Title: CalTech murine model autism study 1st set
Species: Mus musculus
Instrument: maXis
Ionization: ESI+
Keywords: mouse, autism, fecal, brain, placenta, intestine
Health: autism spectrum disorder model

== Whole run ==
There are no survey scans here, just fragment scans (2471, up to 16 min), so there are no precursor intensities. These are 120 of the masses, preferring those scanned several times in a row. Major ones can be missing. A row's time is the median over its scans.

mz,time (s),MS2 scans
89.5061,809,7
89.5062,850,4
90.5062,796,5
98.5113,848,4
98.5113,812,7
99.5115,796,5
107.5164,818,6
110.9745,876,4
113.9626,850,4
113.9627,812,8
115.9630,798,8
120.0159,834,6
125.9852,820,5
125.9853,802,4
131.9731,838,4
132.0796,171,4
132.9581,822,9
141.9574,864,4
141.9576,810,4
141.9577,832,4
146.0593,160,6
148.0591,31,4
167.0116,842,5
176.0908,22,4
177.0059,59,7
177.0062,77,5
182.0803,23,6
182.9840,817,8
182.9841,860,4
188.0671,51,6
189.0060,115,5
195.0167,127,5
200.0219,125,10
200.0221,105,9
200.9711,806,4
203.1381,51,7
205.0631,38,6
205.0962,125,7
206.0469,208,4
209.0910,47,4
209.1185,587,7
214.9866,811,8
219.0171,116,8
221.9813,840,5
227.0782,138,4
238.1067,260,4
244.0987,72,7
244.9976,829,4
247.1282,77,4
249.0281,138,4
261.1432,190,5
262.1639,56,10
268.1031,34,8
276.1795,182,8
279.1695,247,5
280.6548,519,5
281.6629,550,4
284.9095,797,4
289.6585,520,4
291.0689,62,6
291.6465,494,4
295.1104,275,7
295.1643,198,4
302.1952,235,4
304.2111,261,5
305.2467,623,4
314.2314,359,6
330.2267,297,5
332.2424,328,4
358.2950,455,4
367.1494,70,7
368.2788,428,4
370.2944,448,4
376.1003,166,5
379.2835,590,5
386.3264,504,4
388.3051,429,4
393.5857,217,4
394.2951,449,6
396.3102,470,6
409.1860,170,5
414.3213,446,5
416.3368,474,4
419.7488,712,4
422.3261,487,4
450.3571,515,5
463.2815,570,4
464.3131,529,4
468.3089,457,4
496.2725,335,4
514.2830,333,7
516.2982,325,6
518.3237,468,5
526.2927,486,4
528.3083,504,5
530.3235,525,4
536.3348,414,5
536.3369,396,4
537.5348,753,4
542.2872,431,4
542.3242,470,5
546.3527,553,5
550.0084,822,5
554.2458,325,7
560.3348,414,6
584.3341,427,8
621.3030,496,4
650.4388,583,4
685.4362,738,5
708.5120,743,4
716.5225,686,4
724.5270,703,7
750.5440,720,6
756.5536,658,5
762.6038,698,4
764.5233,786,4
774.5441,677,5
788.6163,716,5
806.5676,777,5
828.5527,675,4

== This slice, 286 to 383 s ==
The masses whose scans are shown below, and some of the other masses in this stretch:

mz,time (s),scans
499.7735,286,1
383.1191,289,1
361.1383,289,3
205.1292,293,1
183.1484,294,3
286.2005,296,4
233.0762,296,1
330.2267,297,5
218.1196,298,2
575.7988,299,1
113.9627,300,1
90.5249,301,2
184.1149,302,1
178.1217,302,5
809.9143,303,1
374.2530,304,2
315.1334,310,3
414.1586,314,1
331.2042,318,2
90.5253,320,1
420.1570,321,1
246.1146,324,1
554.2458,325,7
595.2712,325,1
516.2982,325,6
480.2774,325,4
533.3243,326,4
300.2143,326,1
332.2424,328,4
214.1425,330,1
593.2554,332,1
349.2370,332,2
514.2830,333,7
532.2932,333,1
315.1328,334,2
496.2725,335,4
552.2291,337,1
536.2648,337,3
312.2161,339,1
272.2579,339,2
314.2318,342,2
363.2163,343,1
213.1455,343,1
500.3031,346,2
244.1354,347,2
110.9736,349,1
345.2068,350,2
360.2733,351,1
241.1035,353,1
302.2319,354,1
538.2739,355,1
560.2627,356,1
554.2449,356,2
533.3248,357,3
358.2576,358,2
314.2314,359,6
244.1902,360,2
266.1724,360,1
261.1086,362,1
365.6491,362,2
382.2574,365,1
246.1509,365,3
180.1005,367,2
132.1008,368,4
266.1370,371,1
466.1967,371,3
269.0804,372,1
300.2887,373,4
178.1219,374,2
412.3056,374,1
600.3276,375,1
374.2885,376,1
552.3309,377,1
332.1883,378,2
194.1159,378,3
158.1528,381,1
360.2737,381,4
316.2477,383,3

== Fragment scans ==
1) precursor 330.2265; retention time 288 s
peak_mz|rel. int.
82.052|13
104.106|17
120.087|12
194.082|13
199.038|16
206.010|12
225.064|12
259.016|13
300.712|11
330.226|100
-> Best ion formula, uncertain: C17H32NO5+.

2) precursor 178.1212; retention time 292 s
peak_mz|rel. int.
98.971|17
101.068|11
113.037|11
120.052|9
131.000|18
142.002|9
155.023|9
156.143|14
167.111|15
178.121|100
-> Best ion formula, uncertain: C11H16NO+. A better scan would help confirm this.

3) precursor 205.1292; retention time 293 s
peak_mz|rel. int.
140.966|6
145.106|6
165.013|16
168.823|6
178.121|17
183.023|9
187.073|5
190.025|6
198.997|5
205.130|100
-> Best ion formula, uncertain: C10H18N2NaO+. A better scan would help confirm this.

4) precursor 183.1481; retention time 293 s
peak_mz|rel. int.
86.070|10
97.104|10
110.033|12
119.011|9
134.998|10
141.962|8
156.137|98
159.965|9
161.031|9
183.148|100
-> Likely formula C10H18N2O ([M+H]+, ion C10H19N2O+). A better scan would help confirm this. (p = 0.86).
Annotated peaks:
183.148 C10H19N2O+ precursor
156.137 C9H18NO+ loss of HCN

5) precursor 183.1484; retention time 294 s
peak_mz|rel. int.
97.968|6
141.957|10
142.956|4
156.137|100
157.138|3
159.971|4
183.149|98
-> Likely formula C10H18N2O ([M+H]+, ion C10H19N2O+). (p = 0.88).
Annotated peaks:
183.149 C10H19N2O+ precursor
156.137 C9H18NO+ loss of HCN

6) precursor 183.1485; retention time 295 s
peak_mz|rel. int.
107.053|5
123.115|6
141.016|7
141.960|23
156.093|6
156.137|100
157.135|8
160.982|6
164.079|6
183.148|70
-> Likely formula C10H18N2O ([M+H]+, ion C10H19N2O+). A better scan would help confirm this. (p = 0.92).
Annotated peaks:
183.148 C10H19N2O+ precursor
156.137 C9H18NO+ loss of HCN

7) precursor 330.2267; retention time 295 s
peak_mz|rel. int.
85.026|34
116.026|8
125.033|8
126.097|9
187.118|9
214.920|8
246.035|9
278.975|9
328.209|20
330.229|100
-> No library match. No formula scored well. Small ions: 125.033 C5H5N2O2+.

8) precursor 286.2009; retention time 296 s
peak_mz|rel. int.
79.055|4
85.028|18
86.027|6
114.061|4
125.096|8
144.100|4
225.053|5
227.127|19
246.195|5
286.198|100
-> Fragments are those of a acylcarnitine. Mass fits CAR 8:1, C15H27NO4, as [M+H]+.
Annotated peaks:
286.198 C15H28NO4+ precursor
227.127 C12H19O4+ loss of C3H9N
144.100 C7H14NO2+ loss of C8H14O2
125.096 C8H13O+ loss of C7H15NO3
85.028 C4H5O2+

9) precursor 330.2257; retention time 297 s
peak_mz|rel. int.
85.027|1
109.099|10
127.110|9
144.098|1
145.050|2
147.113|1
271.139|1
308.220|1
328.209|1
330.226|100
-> Best ion formula, uncertain: C17H32NO5+. (p = 0.61).
Annotated peaks:
330.226 C17H32NO5+ precursor
145.050 C6H9O4+ loss of C11H23NO
127.110 C8H15O+
109.099 C8H13+
85.027 C4H5O2+

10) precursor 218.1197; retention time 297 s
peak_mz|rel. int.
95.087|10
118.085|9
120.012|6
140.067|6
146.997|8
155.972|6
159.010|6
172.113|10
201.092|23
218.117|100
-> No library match. No formula scored well. Precursor loses NH3 to 201.092, CH2O2 to 172.113. Small ions: 118.085 C5H12NO2+.

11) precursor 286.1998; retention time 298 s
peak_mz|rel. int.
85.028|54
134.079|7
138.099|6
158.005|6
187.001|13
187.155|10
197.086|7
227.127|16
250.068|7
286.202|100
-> Best ion formula, uncertain: C15H28NO4+. (p = 0.72). Class: Fatty Acyls.
Annotated peaks:
286.202 C15H28NO4+ precursor
227.127 C12H19O4+ loss of C3H9N
85.028 C4H5O2+

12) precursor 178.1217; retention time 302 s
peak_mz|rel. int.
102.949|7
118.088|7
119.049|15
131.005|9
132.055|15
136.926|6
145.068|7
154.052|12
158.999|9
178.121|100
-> Best ion formula, uncertain: C11H16NO+.

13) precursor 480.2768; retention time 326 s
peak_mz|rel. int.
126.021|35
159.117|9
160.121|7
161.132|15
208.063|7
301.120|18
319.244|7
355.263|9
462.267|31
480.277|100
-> Best ion formula, uncertain: C26H42NO5S+. (p = 0.83). Class: Steroids and steroid derivatives. May be an in-source fragment.
Annotated peaks:
480.277 C26H42NO5S+ precursor
462.267 C26H40NO4S+ loss of H2O
355.263 C21H39O2S+ loss of C5H3NO3
208.063 C7H14NO4S+
161.132 C12H17+
159.117 C12H15+
126.021 C2H8NO3S+

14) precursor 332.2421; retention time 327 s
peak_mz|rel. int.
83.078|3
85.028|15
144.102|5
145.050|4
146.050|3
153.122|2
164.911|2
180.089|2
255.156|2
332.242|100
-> Lipid: CAR 10:0;O (C17H33NO5, [M+H]+).
Annotated peaks:
332.242 C17H34NO5+ precursor
255.156 C14H23O4+
144.102 C7H14NO2+ loss of C10H20O3
85.028 C4H5O2+

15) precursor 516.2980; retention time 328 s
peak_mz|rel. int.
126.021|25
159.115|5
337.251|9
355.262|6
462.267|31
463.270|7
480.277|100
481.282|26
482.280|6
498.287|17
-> Level 2: taurohyocholic acid | C26H45NO7S | [M+H]+ | CC(CCC(=O)NCCS(=O)(=O)O)C1CCC2C3C(O)C(O)C4CC(O)CCC4(C)C3CCC12C. Class: Steroids and steroid derivatives.
Annotated peaks:
498.287 C26H44NO6S+ loss of H2O
480.277 C26H42NO5S+ loss of 2 H2O
462.267 C26H40NO4S+ loss of 3 H2O
126.021 C2H8NO3S+

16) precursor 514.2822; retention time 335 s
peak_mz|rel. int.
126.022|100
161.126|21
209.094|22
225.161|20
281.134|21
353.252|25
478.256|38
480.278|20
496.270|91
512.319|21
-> Composition C26H44NO7S+; not identified further. (p = 0.97). Class: Steroids and steroid derivatives.
Structure candidates for C26H43NO7S [M+H]+, most likely first:
7-oxo-taurodeoxycholate, CC(CCC(=O)NCCS(=O)(=O)O)C1CCC2C3C(=O)CC4CC(O)CCC4(C)C3CC(O)C12C 20%
CC(CCC(=O)NCCS(=O)(=O)O)C1CCC2C3C(O)CC4CC(O)CCC4(C)C3CC(=O)C12C 3%
something else 77%
Annotated peaks:
496.270 C26H42NO6S+ loss of H2O
478.256 C26H40NO5S+ loss of 2 H2O
353.252 C17H37O7+ loss of C9H7NS
281.134 C19H21S+
225.161 C17H21+
209.094 C15H13O+
126.022 C2H8NO3S+

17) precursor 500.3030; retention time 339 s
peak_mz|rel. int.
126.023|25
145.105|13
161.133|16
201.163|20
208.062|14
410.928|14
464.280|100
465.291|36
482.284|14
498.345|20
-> Tentatively Taurodeoxycholic acid, CC(CCC(=O)NCCS(=O)(=O)O)C1CCC2C3CCC4CC(O)CCC4(C)C3CC(O)C12C or a related isomer (C26H45NO6S, [M+H]+). (p = 0.58). Class: Steroids and steroid derivatives.
Annotated peaks:
465.291 C26H43NO4S+•
464.280 C26H42NO4S+ loss of 2 H2O
208.062 C7H14NO4S+
201.163 C15H21+

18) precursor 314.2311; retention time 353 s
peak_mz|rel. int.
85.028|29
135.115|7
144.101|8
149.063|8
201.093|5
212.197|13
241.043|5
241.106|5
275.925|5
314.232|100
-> [M+H]+ of CAR 10:1, C17H31NO4 (rule-based lipid annotation).
Annotated peaks:
314.232 C17H32NO4+ precursor
144.101 C7H14NO2+ loss of C10H18O2
135.115 C10H15+ loss of C7H17NO4
85.028 C4H5O2+

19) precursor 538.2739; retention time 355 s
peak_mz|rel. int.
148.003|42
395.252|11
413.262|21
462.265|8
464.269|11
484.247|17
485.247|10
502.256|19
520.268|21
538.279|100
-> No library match. No formula scored well. Precursor loses C2H2O3 to 464.269.

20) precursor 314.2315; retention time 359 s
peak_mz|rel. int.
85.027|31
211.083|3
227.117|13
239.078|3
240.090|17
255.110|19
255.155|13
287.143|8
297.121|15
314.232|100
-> acylcarnitine; CAR 10:1; C17H31NO4; [M+H]+. Double-bond position and branching are not determined.
Annotated peaks:
85.027 C4H5O2+

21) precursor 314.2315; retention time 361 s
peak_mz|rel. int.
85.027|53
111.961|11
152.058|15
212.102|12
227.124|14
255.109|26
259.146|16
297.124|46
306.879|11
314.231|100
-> Best ion formula, uncertain: C17H32NO4+.

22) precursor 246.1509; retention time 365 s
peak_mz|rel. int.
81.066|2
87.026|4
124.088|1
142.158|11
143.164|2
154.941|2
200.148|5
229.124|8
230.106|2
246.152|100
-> Best ion formula, uncertain: C12H24NO2S+. (p = 0.59).
Annotated peaks:
246.152 C12H24NO2S+ precursor
229.124 C12H21O2S+ loss of NH3
142.158 C9H20N+ loss of C3H4O2S
87.026 C4H7S+ loss of C8H17NO2

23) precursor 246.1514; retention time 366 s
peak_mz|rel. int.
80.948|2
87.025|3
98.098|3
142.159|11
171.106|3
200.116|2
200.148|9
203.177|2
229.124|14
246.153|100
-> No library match. No formula scored well. Precursor loses NH3 to 229.124.

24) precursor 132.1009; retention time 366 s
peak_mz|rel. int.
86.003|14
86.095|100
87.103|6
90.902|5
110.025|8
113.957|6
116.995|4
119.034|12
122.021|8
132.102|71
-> Likely formula C6H13NO2 ([M+H]+, ion C6H14NO2+). (p = 0.97). Class: Carboxylic acids and derivatives.
Structure candidates for C6H13NO2 [M+H]+, most likely first:
Leucine, CC(C)CC(N)C(=O)O 21%
Isoleucine, CCC(C)C(N)C(=O)O 3%
something else 76%
Annotated peaks:
132.102 C6H14NO2+ precursor
86.095 C5H12N+ loss of CH2O2

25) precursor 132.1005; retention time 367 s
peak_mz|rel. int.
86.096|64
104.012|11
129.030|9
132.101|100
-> Likely formula C6H13NO2 ([M+H]+, ion C6H14NO2+). A better scan would help confirm this. (p = 0.72).
Structure candidates for C6H13NO2 [M+H]+, most likely first:
Isoleucine, CCC(C)C(N)C(=O)O 25%
Leucine, CC(C)CC(N)C(=O)O 3%
something else 72%
Annotated peaks:
132.101 C6H14NO2+ precursor
86.096 C5H12N+ loss of CH2O2

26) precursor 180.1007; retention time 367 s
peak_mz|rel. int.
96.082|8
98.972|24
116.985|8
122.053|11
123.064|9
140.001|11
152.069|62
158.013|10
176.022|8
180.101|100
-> Composition C10H14NO2+; not identified further. A better scan would help confirm this.

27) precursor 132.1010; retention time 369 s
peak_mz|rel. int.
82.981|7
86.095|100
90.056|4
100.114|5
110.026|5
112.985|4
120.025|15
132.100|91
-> Composition C6H14NO2+; not identified further. A better scan would help confirm this.

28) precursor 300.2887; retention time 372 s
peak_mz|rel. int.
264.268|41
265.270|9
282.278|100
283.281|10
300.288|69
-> Best ion formula, uncertain: C18H38NO2+. A better scan would help confirm this. (p = 0.82).
Annotated peaks:
300.288 C18H38NO2+ precursor
282.278 C18H36NO+ loss of H2O
264.268 C18H34N+ loss of 2 H2O

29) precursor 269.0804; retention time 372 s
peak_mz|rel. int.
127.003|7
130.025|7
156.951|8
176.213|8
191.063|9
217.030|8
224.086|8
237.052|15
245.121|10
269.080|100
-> Best ion formula, uncertain: C16H13O4+.

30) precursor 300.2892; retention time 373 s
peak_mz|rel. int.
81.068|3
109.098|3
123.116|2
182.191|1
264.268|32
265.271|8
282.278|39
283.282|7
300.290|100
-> Best ion formula, uncertain: C18H38NO2+. A better scan would help confirm this. (p = 0.83).
Annotated peaks:
300.290 C18H38NO2+ precursor
282.278 C18H36NO+ loss of H2O
264.268 C18H34N+ loss of 2 H2O
123.116 C9H15+

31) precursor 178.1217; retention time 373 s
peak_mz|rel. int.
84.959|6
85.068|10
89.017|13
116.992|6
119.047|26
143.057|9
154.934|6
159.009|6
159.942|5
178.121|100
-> Best ion formula, uncertain: C11H16NO+.

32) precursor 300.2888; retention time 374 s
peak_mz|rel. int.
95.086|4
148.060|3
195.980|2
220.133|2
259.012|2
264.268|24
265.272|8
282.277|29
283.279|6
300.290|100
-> Best ion formula, uncertain: C18H38NO2+. A better scan would help confirm this. (p = 0.83).
Annotated peaks:
300.290 C18H38NO2+ precursor
282.277 C18H36NO+ loss of H2O
264.268 C18H34N+ loss of 2 H2O
95.086 C7H11+

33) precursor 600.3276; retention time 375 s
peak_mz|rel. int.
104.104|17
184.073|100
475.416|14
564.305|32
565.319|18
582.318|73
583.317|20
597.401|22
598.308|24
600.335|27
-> Composition C30H51NO9P+; not identified further. (p = 0.98). Class: Glycerophospholipids.
Annotated peaks:
582.318 C30H49NO8P+ loss of H2O
564.305 C30H47NO7P+ loss of 2 H2O

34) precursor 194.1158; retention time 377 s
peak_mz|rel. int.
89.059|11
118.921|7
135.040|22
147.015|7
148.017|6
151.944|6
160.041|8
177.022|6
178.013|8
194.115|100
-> Best ion formula, uncertain: C11H16NO2+. A better scan would help confirm this.

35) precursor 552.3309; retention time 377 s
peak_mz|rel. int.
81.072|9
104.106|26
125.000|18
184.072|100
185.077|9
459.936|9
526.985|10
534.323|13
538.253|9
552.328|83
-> Best ion formula, uncertain: C26H51NO9P+. (p = 0.79).
Annotated peaks:
552.328 C26H51NO9P+ precursor
184.072 C5H15NO4P+
125.000 C2H6O4P+
104.106 C5H14NO+

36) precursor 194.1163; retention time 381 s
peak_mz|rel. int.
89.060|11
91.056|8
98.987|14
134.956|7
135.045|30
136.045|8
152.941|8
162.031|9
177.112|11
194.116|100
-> Best ion formula, uncertain: C11H16NO2+.

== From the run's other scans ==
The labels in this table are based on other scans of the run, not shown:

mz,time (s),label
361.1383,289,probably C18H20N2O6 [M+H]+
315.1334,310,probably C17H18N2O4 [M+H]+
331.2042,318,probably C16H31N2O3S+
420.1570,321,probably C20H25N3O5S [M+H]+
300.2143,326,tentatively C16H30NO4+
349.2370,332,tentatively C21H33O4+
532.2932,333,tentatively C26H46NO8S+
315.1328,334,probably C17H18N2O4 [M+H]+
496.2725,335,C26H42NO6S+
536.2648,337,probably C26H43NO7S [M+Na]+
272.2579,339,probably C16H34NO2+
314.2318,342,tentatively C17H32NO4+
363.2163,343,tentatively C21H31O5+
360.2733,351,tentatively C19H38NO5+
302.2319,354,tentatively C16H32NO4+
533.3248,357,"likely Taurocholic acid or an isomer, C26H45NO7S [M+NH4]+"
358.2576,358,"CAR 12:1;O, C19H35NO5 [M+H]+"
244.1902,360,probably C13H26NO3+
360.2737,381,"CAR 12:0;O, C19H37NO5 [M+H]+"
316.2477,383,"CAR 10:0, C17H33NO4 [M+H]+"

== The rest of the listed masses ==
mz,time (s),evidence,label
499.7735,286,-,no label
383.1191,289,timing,probably [M+Na]+ of the molecule that gives 361.1383 (C18H20N2O6)
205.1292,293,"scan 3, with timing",probably [M+Na]+ of the molecule that gives 183.1484 (C10H18N2O)
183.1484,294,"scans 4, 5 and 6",probably C10H18N2O [M+H]+
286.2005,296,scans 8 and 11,"CAR 8:1, C15H27NO4 [M+H]+"
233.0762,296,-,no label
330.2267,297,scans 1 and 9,tentatively C17H32NO5+
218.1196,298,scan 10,no label
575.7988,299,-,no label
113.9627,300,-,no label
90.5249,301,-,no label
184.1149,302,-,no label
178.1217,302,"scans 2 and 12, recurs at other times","tentatively C11H16NO+ (perhaps background, or a peak's tail)"
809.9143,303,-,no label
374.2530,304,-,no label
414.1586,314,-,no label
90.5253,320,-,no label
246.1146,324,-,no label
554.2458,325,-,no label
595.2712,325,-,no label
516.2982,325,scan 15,"putatively taurohyocholic acid, C26H45NO7S [M+H]+"
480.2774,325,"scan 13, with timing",probably [M+H-2H2O]+ of the molecule that gives 516.2982 (putatively taurohyocholic acid)
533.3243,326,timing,probably [M+NH4]+ of the molecule that gives 516.2982 (putatively taurohyocholic acid)
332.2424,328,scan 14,"CAR 10:0;O, C17H33NO5 [M+H]+"
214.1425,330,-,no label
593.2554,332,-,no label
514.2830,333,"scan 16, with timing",probably [M+H]+ of the molecule that gives 536.2648 (C26H43NO7S)
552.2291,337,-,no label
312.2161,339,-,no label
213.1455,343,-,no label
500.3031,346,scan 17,"tentatively Taurodeoxycholic acid or an isomer, C26H45NO6S [M+H]+"
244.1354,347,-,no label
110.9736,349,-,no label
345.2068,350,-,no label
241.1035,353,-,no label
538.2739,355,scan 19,no label
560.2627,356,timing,probably [M+2Na-H]+ of the molecule that gives 533.3248 (likely Taurocholic acid or an isomer)
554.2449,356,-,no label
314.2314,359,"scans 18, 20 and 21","CAR 10:1, C17H31NO4 [M+H]+"
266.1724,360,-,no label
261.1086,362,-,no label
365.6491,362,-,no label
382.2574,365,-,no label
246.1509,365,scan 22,tentatively C12H24NO2S+
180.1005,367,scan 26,probably C10H14NO2+
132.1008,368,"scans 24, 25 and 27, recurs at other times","probably C6H13NO2 [M+H]+ (perhaps background, or a peak's tail)"
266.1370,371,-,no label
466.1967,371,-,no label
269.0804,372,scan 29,tentatively C16H13O4+
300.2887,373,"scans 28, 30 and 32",tentatively C18H38NO2+
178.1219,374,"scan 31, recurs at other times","tentatively C11H16NO+ (perhaps background, or a peak's tail)"
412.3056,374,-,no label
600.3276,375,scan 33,C30H51NO9P+
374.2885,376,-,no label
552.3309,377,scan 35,tentatively C26H51NO9P+
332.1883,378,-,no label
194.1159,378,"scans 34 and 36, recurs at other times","tentatively C11H16NO2+ (perhaps background, or a peak's tail)"
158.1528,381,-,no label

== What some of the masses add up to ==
- At 289 s, 2 masses probably come from one molecule, C18H20N2O6: 361.1383 [M+H]+ and 383.1191 [M+Na]+.
- At 294 s, 2 masses probably come from one molecule, C10H18N2O: 183.1484 [M+H]+ and 205.1292 [M+Na]+.
- At 325 s, 3 masses probably come from one molecule, putatively taurohyocholic acid (C26H45NO7S): 516.2982 [M+H]+, 533.3243 [M+NH4]+ and 480.2774 [M+H-2H2O]+.
- At 337 s, 2 masses probably come from one molecule, C26H43NO7S: 536.2648 [M+Na]+ and 514.2830 [M+H]+.
- At 357 s, 2 masses probably come from one molecule, likely Taurocholic acid or an isomer (C26H45NO7S): 533.3248 [M+NH4]+ and 560.2627 [M+2Na-H]+.